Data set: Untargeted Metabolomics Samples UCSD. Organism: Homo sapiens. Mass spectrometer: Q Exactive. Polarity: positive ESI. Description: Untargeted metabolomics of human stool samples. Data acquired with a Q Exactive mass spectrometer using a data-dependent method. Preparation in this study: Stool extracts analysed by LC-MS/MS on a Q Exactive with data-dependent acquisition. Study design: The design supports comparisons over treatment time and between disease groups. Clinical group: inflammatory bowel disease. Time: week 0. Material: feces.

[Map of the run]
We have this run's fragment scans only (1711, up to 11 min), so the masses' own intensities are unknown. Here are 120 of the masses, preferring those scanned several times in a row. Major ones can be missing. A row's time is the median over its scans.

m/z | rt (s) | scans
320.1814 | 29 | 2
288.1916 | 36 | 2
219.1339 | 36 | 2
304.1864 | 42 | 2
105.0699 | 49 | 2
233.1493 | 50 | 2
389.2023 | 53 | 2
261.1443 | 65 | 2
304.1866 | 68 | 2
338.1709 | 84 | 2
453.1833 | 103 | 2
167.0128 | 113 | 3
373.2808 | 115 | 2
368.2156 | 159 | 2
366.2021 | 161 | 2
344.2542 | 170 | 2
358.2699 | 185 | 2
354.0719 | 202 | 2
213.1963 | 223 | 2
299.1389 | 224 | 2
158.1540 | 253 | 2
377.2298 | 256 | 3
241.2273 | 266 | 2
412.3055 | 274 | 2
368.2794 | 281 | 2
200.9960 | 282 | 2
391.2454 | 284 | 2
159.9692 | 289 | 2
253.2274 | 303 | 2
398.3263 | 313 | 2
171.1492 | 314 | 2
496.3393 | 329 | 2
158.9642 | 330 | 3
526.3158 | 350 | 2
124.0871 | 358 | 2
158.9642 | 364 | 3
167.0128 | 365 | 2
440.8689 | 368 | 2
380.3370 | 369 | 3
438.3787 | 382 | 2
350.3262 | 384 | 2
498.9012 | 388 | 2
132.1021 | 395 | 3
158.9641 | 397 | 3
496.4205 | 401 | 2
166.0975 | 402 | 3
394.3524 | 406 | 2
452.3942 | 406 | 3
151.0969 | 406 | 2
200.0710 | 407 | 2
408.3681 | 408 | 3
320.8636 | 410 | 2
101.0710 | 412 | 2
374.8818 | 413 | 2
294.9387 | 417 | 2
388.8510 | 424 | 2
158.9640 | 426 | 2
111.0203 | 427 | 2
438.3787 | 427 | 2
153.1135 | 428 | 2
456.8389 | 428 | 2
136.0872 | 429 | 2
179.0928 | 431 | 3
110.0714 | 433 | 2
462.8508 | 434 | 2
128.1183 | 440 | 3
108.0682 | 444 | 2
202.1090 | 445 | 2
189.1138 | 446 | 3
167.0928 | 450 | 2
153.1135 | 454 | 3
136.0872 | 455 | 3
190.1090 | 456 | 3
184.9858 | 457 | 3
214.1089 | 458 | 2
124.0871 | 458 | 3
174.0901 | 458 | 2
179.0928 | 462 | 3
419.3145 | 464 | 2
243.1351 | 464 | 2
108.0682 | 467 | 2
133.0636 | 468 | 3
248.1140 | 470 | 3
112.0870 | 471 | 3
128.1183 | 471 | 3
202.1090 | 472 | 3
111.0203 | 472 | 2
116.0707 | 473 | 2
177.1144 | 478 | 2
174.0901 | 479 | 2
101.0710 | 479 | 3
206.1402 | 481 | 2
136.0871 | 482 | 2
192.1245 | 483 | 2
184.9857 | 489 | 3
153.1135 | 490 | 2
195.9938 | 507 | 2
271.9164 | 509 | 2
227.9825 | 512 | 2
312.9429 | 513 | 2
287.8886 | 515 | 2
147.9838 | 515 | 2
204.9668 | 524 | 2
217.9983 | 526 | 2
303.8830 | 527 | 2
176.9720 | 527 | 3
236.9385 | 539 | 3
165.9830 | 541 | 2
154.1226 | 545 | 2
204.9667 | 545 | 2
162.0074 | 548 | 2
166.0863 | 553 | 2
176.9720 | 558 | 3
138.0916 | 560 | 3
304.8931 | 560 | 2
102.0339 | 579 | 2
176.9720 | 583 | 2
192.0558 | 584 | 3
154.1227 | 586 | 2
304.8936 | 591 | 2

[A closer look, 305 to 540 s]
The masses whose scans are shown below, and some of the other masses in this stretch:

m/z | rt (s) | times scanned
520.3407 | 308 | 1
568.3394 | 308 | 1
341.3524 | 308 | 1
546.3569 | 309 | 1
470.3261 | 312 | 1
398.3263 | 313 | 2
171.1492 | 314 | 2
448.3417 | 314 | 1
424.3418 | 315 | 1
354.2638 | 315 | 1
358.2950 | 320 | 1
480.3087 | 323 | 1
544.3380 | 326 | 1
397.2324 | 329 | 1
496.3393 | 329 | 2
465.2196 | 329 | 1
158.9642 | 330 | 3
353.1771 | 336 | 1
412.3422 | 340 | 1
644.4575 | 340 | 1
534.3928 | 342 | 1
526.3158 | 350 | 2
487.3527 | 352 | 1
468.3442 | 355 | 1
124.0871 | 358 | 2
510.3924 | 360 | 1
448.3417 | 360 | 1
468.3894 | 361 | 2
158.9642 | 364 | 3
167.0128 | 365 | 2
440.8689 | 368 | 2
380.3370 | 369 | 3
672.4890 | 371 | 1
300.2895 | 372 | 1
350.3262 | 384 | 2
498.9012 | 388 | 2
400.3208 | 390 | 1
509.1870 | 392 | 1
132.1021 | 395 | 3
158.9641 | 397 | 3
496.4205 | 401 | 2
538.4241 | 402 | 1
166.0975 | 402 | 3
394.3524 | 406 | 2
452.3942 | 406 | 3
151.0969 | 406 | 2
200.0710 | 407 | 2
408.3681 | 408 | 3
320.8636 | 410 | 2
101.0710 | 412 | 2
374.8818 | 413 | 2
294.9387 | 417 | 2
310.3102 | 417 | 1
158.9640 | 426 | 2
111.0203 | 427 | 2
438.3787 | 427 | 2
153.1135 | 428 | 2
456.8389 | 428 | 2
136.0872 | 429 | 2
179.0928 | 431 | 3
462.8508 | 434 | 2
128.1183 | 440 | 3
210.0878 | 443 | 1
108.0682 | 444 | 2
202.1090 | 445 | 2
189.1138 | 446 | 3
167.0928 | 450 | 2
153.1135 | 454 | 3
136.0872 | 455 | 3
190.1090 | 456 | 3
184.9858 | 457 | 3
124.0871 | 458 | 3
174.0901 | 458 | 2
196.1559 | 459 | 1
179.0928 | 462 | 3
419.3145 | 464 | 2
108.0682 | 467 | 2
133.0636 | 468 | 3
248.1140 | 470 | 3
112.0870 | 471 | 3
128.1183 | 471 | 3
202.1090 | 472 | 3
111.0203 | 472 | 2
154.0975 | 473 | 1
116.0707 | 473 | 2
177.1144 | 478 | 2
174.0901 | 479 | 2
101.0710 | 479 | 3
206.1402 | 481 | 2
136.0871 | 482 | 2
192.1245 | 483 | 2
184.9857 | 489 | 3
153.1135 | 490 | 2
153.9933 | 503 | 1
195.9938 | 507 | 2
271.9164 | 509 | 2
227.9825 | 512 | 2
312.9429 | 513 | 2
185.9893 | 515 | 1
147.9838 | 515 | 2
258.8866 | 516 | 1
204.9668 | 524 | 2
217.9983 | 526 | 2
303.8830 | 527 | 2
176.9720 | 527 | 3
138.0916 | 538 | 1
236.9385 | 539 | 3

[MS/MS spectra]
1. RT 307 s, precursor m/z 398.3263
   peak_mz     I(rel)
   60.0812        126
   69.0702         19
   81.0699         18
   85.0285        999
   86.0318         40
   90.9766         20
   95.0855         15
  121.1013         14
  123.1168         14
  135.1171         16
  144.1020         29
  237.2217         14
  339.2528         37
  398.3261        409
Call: Ion formula C23H44NO4+; adduct and structure open. Confidence 1.00.
Annotated peaks: 60.0812 C3H10N+; 85.0285 C4H5O2+; 398.3261 C23H44NO4+ (precursor)

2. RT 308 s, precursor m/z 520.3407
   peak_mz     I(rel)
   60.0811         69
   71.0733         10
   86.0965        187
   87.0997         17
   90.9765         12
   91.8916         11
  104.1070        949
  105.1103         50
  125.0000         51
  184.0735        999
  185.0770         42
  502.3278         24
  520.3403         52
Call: lysophosphatidylcholine; LPC 18:2; C26H50NO7P; [M+H]+. The chain is known only by its carbons and double bonds.
Annotated peaks: 60.0811 C3H10N+; 86.0965 C5H12N+; 104.1070 C5H14NO+; 125.0000 C2H6O4P+; 184.0735 C5H15NO4P+; 520.3403 C26H51NO7P+ (precursor)

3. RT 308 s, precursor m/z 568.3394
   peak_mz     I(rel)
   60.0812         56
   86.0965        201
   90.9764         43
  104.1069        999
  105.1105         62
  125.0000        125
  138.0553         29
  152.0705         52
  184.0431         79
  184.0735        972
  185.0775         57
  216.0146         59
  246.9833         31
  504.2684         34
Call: Lipid: LPC 22:6 (C30H50NO7P, [M+H]+).
Annotated peaks: 60.0812 C3H10N+; 86.0965 C5H12N+; 104.1069 C5H14NO+; 125.0000 C2H6O4P+; 152.0705 C8H10NO2+; 184.0735 C5H15NO4P+

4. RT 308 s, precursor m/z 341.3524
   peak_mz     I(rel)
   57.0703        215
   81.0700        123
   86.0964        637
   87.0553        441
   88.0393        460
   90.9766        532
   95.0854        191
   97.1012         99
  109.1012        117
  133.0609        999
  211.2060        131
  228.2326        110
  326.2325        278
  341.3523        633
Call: Ion formula C21H45N2O+; adduct and structure open. A better scan would help confirm this.

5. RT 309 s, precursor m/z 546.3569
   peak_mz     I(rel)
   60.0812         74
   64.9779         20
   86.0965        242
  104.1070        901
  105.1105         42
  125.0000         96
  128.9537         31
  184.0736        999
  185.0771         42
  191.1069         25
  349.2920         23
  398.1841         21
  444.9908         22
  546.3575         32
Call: Lipid: LPC 20:3 (C28H52NO7P, [M+H]+). The chain is known only by its carbons and double bonds.
Annotated peaks: 60.0812 C3H10N+; 86.0965 C5H12N+; 104.1070 C5H14NO+; 125.0000 C2H6O4P+; 184.0736 C5H15NO4P+; 546.3575 C28H53NO7P+ (precursor)

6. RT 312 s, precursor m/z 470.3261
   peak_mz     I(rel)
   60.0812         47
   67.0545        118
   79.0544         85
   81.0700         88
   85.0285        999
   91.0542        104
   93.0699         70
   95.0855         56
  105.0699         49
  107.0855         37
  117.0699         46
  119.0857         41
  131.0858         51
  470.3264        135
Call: Ion formula C29H44NO4+; adduct and structure open. Confidence 0.99.
Annotated peaks: 60.0812 C3H10N+; 67.0545 C5H7+; 79.0544 C6H7+; 81.0700 C6H9+; 85.0285 C4H5O2+; 91.0542 C7H7+; 93.0699 C7H9+; 95.0855 C7H11+; 105.0699 C8H9+; 117.0699 C9H9+; 119.0857 C9H11+; 131.0858 C10H11+; 470.3264 C29H44NO4+ (precursor)

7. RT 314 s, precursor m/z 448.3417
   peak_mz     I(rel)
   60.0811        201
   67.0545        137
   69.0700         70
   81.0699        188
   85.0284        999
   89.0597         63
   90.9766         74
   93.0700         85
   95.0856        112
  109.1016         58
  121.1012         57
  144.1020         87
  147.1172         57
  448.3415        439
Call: Level 3: C27H45NO4 | [M+H]+ | CAR 20:4 or isomer.
Annotated peaks: 60.0811 C3H10N+; 67.0545 C5H7+; 69.0700 C5H9+; 81.0699 C6H9+; 85.0284 C4H5O2+; 93.0700 C7H9+; 95.0856 C7H11+; 109.1016 C8H13+; 121.1012 C9H13+; 144.1020 C7H14NO2+; 147.1172 C11H15+; 448.3415 C27H46NO4+ (precursor)

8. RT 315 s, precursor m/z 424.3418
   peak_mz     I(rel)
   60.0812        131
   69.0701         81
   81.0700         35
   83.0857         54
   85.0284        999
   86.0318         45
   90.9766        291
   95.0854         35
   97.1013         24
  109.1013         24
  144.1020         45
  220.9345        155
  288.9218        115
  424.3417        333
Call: Ion formula C25H46NO4+; adduct and structure open. Confidence 0.99.
Annotated peaks: 60.0812 C3H10N+; 69.0701 C5H9+; 83.0857 C6H11+; 85.0284 C4H5O2+; 144.1020 C7H14NO2+; 424.3417 C25H46NO4+ (precursor)

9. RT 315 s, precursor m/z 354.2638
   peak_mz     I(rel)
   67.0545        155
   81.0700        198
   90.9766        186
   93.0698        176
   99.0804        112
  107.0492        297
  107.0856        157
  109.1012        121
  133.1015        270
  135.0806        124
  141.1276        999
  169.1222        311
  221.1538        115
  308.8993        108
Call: Likely formula C20H32O4 ([M+NH4]+, ion C20H36NO4+). Confidence 0.98.
Annotated peaks: 67.0545 C5H7+; 81.0700 C6H9+; 93.0698 C7H9+; 99.0804 C6H11O+; 107.0492 C7H7O+; 107.0856 C8H11+; 109.1012 C8H13+; 133.1015 C10H13+; 135.0806 C9H11O+; 141.1276 C9H17O+; 169.1222 C10H17O2+; 221.1538 C14H21O2+
Structure candidates for C20H32O4 [M+NH4]+, most likely first: 8-[5-(3-oxooctyl)furan-2-yl]octanoic acid, CCCCCC(=O)CCc1ccc(CCCCCCCC(=O)O)o1: 0.06; CCCCCC(=O)CCC1C=CC(=O)C1CCCCCCC(=O)O: 0.05; something else: 0.89

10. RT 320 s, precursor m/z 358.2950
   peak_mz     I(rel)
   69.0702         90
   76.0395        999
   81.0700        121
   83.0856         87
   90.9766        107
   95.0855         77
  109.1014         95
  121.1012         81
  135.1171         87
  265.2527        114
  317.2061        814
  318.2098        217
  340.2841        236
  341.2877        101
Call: Ion formula C20H40NO4+; adduct and structure open. Confidence 0.98. Likely class: Carboxylic acids and derivatives.
Annotated peaks: 69.0702 C5H9+; 76.0395 C2H6NO2+; 81.0700 C6H9+; 83.0856 C6H11+; 95.0855 C7H11+; 109.1014 C8H13+; 121.1012 C9H13+; 135.1171 C10H15+; 265.2527 C18H33O+ (loss of C2H7NO3); 340.2841 C20H38NO3+ (loss of H2O)

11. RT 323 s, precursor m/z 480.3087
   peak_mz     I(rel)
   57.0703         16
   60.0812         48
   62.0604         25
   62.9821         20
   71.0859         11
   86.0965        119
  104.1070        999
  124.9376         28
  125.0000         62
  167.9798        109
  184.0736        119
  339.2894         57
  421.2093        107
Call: Ion formula C23H47NO7P+; adduct and structure open. Confidence 1.00. Likely class: Glycerophospholipids.
Annotated peaks: 60.0812 C3H10N+; 86.0965 C5H12N+; 104.1070 C5H14NO+; 125.0000 C2H6O4P+; 184.0736 C5H15NO4P+; 339.2894 C21H39O3+

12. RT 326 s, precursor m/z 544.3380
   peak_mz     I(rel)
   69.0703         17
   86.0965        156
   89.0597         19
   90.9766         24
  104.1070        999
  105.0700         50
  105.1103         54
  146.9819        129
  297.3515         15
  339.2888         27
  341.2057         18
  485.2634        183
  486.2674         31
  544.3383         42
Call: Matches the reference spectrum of LPC 18:1: C26H52NO7P, ion [M+Na]+.
Annotated peaks: 86.0965 C5H12N+; 104.1070 C5H14NO+; 146.9819 C2H5NaO4P+; 339.2888 C21H39O3+; 485.2634 C23H43NaO7P+ (loss of C3H9N); 544.3383 C26H52NNaO7P+ (precursor)

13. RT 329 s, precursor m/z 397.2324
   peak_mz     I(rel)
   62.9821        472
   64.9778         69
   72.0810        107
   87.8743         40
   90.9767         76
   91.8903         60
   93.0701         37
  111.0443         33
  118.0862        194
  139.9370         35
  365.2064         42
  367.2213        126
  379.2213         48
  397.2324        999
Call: Neutral losses: H2O to 379.2213, CH2O to 367.2213. Fragments with one fitting formula: 118.0862 C5H12NO2+, 111.0443 C6H7O2+, 93.0701 C7H9+, 72.0810 C4H10N+. Formula: undetermined. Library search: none.

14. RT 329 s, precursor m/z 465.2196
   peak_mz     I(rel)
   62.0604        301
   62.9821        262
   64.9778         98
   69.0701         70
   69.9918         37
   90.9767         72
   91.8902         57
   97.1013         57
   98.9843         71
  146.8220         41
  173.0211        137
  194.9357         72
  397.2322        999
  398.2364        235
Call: Fragments with one fitting formula: 97.1013 C7H13+, 69.0701 C5H9+, 62.0604 C2H8NO+. Formula: undetermined. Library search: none.

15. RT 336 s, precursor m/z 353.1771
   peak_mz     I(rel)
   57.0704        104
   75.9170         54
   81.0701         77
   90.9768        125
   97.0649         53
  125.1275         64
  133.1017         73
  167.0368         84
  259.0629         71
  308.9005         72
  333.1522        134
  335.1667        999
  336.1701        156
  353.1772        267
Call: Neutral losses: H2O to 335.1667. Ranked ion formulas (unconfirmed): C20H22FN4O+ 0.56. The first would be C20H21FN4O as [M+H]+. Assuming C20H22FN4O+: peaks explained: 335.1667 C20H20FN4+, 167.0368 C6H4FN4O+, 97.0649 C6H9O+, 81.0701 C6H9+, 57.0704 C4H9+. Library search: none.

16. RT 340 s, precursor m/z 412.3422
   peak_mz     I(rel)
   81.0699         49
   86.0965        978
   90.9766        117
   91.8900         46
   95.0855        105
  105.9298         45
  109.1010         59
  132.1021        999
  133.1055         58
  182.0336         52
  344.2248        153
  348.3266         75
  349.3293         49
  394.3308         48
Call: Ion formula C24H46NO4+; adduct and structure open. Confidence 1.00.
Annotated peaks: 81.0699 C6H9+; 86.0965 C5H12N+; 95.0855 C7H11+; 109.1010 C8H13+; 132.1021 C6H14NO2+; 348.3266 C23H42NO+ (loss of CH2O2 + H2O); 394.3308 C24H44NO3+ (loss of H2O)

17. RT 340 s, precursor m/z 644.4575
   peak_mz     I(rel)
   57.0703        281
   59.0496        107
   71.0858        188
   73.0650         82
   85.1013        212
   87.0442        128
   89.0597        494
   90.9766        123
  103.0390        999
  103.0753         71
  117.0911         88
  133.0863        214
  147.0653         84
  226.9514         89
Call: Likely formula C31H62O12 ([M+NH4]+, ion C31H66NO12+). Confidence 0.99. Likely class: Carboxylic acids and derivatives.
Annotated peaks: 57.0703 C4H9+; 59.0496 C3H7O+; 71.0858 C5H11+; 73.0650 C4H9O+; 85.1013 C6H13+; 87.0442 C4H7O2+; 89.0597 C4H9O2+; 103.0390 C4H7O3+; 103.0753 C5H11O2+; 117.0911 C6H13O2+; 133.0863 C6H13O3+; 147.0653 C6H11O4+
Structure candidates for C31H62O12 [M+NH4]+, most likely first: CCCCCCCCCCCOCCOCCOCCOCCOCCOCCOCCOCCOCCOCC(=O)O: 0.49; something else: 0.51

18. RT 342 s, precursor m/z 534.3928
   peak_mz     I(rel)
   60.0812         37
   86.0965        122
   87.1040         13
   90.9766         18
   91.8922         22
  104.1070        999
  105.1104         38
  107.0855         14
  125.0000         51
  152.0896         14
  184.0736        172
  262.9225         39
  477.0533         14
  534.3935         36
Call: Ion formula C28H57NO6P+; adduct and structure open. Confidence 0.99.
Annotated peaks: 86.0965 C5H12N+; 104.1070 C5H14NO+; 125.0000 C2H6O4P+; 184.0736 C5H15NO4P+; 534.3935 C28H57NO6P+ (precursor)

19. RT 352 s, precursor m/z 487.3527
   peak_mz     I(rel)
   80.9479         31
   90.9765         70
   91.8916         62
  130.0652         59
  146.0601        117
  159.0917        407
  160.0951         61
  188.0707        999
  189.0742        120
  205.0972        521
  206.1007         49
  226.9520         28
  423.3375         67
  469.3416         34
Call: Likely formula C29H46N2O4 ([M+H]+, ion C29H47N2O4+). Confidence 0.98.
Annotated peaks: 130.0652 C9H8N+; 146.0601 C9H8NO+; 159.0917 C10H11N2+; 188.0707 C11H10NO2+; 205.0972 C11H13N2O2+; 423.3375 C28H43N2O+ (loss of CH2O2 + H2O)
Structure candidates for C29H46N2O4 [M+H]+, most likely first: CCCCCCC(O)CCCCCCCCCCC(=O)NC(Cc1c[nH]c2ccccc12)C(=O)O (in silico): 0.09; CCCCCCCCCC(O)CCCCCCCC(=O)NC(Cc1c[nH]c2ccccc12)C(=O)O (in silico): 0.06; CCCCCCCC(O)CCCCCCCCCC(=O)NC(Cc1c[nH]c2ccccc12)C(=O)O (in silico): 0.05; something else: 0.80

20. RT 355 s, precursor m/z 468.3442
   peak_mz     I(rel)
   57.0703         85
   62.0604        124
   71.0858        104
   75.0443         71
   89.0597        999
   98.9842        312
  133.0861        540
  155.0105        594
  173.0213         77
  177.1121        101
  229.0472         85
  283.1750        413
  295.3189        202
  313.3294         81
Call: Tentatively the lipid LPE O-18:0 (C23H50NO6P, [M+H]+). Confidence 0.57.
Annotated peaks: 57.0703 C4H9+; 62.0604 C2H8NO+; 71.0858 C5H11+; 75.0443 C3H7O2+; 98.9842 H4O4P+; 155.0105 C3H8O5P+; 173.0213 C3H10O6P+

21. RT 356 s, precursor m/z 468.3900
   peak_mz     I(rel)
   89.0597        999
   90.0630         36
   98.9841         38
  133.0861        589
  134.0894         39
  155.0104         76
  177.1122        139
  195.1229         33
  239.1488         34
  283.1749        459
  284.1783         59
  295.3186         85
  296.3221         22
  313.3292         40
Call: Likely formula C24H50O7 ([M+NH4]+, ion C24H54NO7+). Confidence 0.90.
Annotated peaks: 283.1749 C12H27O7+
Structure candidates for C24H50O7 [M+NH4]+, most likely first: Hexaethylene glycol monododecyl ether, CCCCCCCCCCCCOCCOCCOCCOCCOCCOCCO: 0.15; CCCCCCCCCCC(C)OCCOCCOCCOCCOCCOCCO (in silico): 0.05; CCCCCCCC(CCCC)OCCOCCOCCOCCOCCOCCO: 0.04; something else: 0.76

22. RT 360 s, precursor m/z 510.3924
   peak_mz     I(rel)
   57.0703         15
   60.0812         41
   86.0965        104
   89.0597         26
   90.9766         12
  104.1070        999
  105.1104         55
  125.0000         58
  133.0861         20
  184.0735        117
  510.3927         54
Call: LPC O-18:0, C26H56NO6P, [M+H]+ (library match).
Annotated peaks: 57.0703 C4H9+; 60.0812 C3H10N+; 86.0965 C5H12N+; 104.1070 C5H14NO+; 125.0000 C2H6O4P+; 184.0735 C5H15NO4P+; 510.3927 C26H57NO6P+ (precursor)

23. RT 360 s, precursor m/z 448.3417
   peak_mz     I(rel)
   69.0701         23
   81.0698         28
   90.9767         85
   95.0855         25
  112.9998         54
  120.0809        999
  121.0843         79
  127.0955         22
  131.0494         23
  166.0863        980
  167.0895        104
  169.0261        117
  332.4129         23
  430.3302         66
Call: Ion formula C27H46NO4+; adduct and structure open. Confidence 1.00. Likely class: Carboxylic acids and derivatives.
Annotated peaks: 120.0809 C8H10N+; 166.0863 C9H12NO2+

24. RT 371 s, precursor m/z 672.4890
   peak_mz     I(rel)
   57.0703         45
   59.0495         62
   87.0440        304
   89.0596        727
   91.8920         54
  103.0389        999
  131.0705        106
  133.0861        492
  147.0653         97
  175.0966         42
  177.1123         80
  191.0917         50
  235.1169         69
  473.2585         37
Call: Likely formula C33H66O12 ([M+NH4]+, ion C33H70NO12+). Confidence 0.98.
Annotated peaks: 57.0703 C4H9+; 59.0495 C3H7O+; 87.0440 C4H7O2+; 89.0596 C4H9O2+; 103.0389 C4H7O3+; 131.0705 C6H11O3+; 133.0861 C6H13O3+; 147.0653 C6H11O4+; 175.0966 C8H15O4+; 177.1123 C8H17O4+; 191.0917 C8H15O5+; 235.1169 C10H19O6+

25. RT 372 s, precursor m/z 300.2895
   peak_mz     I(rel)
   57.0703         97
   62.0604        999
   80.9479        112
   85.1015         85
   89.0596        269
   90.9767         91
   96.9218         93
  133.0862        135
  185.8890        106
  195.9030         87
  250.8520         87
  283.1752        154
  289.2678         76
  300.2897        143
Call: NAE 16:0, C18H37NO2, [M+H]+; N-acylethanolamine by its class-specific fragments.
Annotated peaks: 57.0703 C4H9+; 62.0604 C2H8NO+; 85.1015 C6H13+; 300.2897 C18H38NO2+ (precursor)

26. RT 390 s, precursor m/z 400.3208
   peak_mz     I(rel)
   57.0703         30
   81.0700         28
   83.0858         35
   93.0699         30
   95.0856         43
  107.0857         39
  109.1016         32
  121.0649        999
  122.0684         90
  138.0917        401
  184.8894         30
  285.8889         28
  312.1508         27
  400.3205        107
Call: Likely formula C26H41NO2 ([M+H]+, ion C26H42NO2+). Confidence 0.78. Likely class: Phenols.
Annotated peaks: 95.0856 C7H11+; 121.0649 C8H9O+; 138.0917 C8H12NO+; 400.3205 C26H42NO2+ (precursor)

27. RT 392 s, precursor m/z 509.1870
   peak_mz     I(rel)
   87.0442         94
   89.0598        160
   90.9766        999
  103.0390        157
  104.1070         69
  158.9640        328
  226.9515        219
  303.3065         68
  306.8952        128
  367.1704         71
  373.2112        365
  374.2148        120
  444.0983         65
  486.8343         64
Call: Fragments with one fitting formula: 104.1070 C5H14NO+, 103.0390 C4H7O3+, 89.0598 C4H9O2+, 87.0442 C4H7O2+. Often a marker: 89.0598 (polyethylene glycol unit); isomers are possible. Formula: undetermined. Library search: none.

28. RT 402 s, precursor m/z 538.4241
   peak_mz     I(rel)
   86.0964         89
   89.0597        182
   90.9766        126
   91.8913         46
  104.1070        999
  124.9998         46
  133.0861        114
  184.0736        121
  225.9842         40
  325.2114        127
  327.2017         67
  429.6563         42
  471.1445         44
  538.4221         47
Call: Likely formula C28H60NO6P ([M+H]+, ion C28H61NO6P+). Confidence 0.88.
Annotated peaks: 86.0964 C5H12N+; 104.1070 C5H14NO+; 124.9998 C2H6O4P+; 184.0736 C5H15NO4P+; 538.4221 C28H61NO6P+ (precursor)
Structure candidates for C28H60NO6P [M+H]+, most likely first: CC(C)CCCC(C)CCCC(C)CCCC(C)CCC(OP(=O)([O-])OCC[N+](C)(C)C)C(O)CO: 0.06; CCCCCCCCCCCCCCCCCCOCC(COP(=O)([O-])OCC[N+](C)(C)C)OCC: 0.05; CC(C)CCCC(C)CCCC(C)CCCC(C)CCOCC(O)COP(=O)([O-])OCC[N+](C)(C)C (in silico): 0.03; something else: 0.86

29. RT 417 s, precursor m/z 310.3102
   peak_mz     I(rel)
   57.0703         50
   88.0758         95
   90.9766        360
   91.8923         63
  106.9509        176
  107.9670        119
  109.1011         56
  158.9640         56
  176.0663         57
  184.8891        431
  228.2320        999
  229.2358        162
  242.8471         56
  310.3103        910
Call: [M+H]+ of C20H39NO; a weak lead is N-cyclohexyltetradecanamide, CCCCCCCCCCCCCC(=O)NC1CCCCC1 or something close to it.

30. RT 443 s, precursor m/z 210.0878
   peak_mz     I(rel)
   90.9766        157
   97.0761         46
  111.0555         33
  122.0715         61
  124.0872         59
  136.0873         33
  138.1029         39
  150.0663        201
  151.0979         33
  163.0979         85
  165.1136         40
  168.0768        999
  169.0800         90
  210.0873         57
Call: Best ion formula, uncertain: C9H12N3O3+. Confidence 0.85.
Annotated peaks: 97.0761 C5H9N2+; 122.0715 C6H8N3+ (loss of C3H4O3); 124.0872 C6H10N3+ (loss of C3H2O3); 150.0663 C7H8N3O+ (loss of C2H4O2); 168.0768 C7H10N3O2+ (loss of C2H2O); 210.0873 C9H12N3O3+ (precursor)

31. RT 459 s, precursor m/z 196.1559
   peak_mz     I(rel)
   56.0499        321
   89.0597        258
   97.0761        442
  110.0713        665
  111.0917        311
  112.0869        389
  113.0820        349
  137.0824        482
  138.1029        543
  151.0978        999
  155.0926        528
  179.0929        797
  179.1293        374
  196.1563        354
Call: Best ion formula, uncertain: C9H18N5+. Confidence 0.88.
Annotated peaks: 56.0499 C3H6N+; 97.0761 C5H9N2+ (loss of C4H9N3); 110.0713 C5H8N3+ (loss of C4H10N2); 111.0917 C6H11N2+ (loss of C3H7N3); 112.0869 C5H10N3+ (loss of C4H8N2); 113.0820 C4H9N4+ (loss of C5H9N); 137.0824 C6H9N4+ (loss of C3H9N); 138.1029 C7H12N3+ (loss of C2H6N2); 151.0978 C7H11N4+ (loss of C2H7N); 179.1293 C9H15N4+ (loss of NH3); 196.1563 C9H18N5+ (precursor)

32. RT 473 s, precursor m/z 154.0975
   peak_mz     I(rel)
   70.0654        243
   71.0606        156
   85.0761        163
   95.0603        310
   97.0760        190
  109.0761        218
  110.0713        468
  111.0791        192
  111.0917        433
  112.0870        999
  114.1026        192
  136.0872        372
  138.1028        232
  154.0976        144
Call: [M+H]+ of C7H11N3O; best candidate, uncertain: N-Acetylhistamine, CC(=O)NCCc1c[nH]cn1. Confidence 0.58.
Annotated peaks: 70.0654 C4H8N+ (loss of C3H4N2O); 71.0606 C3H7N2+ (loss of C4H5NO); 85.0761 C4H9N2+ (loss of C3H3NO); 95.0603 C5H7N2+ (loss of C2H5NO); 97.0760 C5H9N2+ (loss of C2H3NO); 109.0761 C6H9N2+ (loss of CH3NO); 110.0713 C5H8N3+ (loss of C2H4O); 111.0917 C6H11N2+ (loss of HNCO); 112.0870 C5H10N3+ (loss of C2H2O); 136.0872 C7H10N3+ (loss of H2O); 154.0976 C7H12N3O+ (precursor)
Structure candidates for C7H11N3O [M+H]+, most likely first: N-Acetylhistamine, CC(=O)NCCc1c[nH]cn1: 0.58; something else: 0.42

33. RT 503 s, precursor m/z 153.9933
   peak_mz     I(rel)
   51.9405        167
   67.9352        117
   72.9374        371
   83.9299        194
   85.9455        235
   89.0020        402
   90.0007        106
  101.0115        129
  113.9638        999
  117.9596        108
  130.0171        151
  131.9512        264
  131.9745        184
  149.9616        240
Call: Likely inorganic or metal-containing ion. Confidence 0.80.

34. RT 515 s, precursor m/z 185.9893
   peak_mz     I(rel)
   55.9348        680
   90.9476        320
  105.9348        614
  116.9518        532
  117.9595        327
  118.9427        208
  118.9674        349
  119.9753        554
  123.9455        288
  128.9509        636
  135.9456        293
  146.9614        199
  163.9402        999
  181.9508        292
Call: Likely inorganic or metal-containing ion. Confidence 0.80.

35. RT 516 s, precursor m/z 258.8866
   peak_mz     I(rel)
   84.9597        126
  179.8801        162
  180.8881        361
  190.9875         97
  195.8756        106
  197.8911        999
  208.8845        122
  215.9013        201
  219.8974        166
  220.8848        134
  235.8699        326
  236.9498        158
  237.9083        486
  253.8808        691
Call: Likely inorganic or metal-containing ion. Confidence 0.80.

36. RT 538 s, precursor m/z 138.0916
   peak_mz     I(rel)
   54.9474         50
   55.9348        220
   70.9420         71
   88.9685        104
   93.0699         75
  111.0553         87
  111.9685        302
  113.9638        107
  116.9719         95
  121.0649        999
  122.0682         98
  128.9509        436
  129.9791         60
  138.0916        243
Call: Ion formula C8H12NO+; adduct and structure open.

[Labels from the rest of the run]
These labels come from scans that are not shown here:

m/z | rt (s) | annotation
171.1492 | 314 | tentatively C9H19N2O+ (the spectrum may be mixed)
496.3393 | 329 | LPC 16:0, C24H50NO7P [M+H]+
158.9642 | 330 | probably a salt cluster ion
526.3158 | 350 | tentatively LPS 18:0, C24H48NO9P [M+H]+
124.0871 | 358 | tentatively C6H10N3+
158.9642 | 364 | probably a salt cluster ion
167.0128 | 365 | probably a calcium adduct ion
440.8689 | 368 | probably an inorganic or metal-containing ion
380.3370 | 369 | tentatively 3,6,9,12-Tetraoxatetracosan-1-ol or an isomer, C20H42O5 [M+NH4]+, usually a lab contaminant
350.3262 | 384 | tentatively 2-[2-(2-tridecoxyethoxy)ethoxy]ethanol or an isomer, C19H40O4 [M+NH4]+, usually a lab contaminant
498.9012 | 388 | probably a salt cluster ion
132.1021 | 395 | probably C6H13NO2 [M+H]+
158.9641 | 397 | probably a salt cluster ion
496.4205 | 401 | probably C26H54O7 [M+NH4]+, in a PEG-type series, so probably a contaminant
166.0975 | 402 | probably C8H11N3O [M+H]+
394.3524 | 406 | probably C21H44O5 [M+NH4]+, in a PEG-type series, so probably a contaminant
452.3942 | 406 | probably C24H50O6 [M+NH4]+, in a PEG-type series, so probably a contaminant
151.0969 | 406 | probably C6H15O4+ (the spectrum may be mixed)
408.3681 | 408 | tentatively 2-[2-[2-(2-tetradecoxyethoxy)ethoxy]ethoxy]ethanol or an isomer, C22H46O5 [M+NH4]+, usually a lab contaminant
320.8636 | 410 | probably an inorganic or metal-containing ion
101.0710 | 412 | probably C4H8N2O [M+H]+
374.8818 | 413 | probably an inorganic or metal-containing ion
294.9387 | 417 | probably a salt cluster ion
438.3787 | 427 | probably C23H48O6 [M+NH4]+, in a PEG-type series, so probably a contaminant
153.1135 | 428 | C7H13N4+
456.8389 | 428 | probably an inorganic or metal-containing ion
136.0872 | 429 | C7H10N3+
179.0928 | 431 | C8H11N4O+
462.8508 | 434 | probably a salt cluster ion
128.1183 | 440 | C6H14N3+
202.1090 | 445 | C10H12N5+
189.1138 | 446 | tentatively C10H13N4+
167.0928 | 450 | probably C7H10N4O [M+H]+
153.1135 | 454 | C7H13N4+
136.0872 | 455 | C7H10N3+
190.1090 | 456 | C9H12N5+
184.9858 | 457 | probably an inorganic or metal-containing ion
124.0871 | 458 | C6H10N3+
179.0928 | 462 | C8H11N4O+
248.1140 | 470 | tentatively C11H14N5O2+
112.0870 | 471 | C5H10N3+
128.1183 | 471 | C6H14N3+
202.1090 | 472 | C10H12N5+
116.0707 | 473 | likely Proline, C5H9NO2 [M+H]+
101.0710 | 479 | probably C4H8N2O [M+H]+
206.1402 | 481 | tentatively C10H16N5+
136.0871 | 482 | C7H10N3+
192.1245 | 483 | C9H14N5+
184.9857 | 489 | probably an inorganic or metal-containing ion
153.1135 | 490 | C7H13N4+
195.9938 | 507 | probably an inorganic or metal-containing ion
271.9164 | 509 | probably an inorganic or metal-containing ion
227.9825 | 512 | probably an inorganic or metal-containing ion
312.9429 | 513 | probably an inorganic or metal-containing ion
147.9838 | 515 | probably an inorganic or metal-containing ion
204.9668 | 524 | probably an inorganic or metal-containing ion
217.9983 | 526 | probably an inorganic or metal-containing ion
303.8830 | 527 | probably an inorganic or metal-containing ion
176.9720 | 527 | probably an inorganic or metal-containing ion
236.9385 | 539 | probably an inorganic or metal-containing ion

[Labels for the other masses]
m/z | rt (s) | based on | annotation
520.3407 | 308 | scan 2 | LPC 18:2, C26H50NO7P [M+H]+
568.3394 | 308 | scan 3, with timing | LPC 22:6, C30H50NO7P [M+H]+, though it may just be [M+Na]+ of the molecule that gives 546.3569 (LPC 20:3)
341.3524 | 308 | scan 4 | probably C21H45N2O+
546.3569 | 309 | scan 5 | LPC 20:3, C28H52NO7P [M+H]+
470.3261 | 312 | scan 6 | C29H44NO4+
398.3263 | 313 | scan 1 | C23H44NO4+
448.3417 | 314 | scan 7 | tentatively CAR 20:4 or an isomer, C27H45NO4 [M+H]+
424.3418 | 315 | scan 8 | C25H46NO4+
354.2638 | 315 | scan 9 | probably C20H32O4 [M+NH4]+
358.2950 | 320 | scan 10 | C20H40NO4+
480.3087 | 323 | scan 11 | C23H47NO7P+
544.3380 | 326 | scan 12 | putatively LPC 18:1, C26H52NO7P [M+Na]+
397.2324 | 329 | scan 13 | unknown
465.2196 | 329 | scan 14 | unknown
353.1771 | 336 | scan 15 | unknown
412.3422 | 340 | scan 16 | C24H46NO4+
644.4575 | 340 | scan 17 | probably C31H62O12 [M+NH4]+
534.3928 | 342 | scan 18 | C28H57NO6P+
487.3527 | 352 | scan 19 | probably C29H46N2O4 [M+H]+
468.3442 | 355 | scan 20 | tentatively LPE O-18:0, C23H50NO6P [M+H]+
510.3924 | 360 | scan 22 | putatively LPC O-18:0, C26H56NO6P [M+H]+
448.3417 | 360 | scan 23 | C27H46NO4+
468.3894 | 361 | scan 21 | probably C24H50O7 [M+NH4]+, in a PEG-type series, so probably a contaminant
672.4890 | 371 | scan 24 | probably C33H66O12 [M+NH4]+
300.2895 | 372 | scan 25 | NAE 16:0, C18H37NO2 [M+H]+
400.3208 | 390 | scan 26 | probably C26H41NO2 [M+H]+
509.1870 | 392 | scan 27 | unknown
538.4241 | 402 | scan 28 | probably C28H60NO6P [M+H]+
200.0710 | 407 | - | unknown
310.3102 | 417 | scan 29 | tentatively N-cyclohexyltetradecanamide or an isomer, C20H39NO [M+H]+, usually a lab contaminant
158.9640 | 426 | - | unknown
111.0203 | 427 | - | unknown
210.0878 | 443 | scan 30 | tentatively C9H12N3O3+
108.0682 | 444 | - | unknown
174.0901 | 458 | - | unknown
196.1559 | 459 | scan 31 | tentatively C9H18N5+
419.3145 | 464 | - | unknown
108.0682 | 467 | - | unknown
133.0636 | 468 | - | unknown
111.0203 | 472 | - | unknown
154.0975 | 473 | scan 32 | tentatively N-Acetylhistamine, C7H11N3O [M+H]+
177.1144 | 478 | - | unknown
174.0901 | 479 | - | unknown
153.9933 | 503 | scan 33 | probably an inorganic or metal-containing ion
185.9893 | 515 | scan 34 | probably an inorganic or metal-containing ion
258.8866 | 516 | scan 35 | probably an inorganic or metal-containing ion
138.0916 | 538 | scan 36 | probably C8H12NO+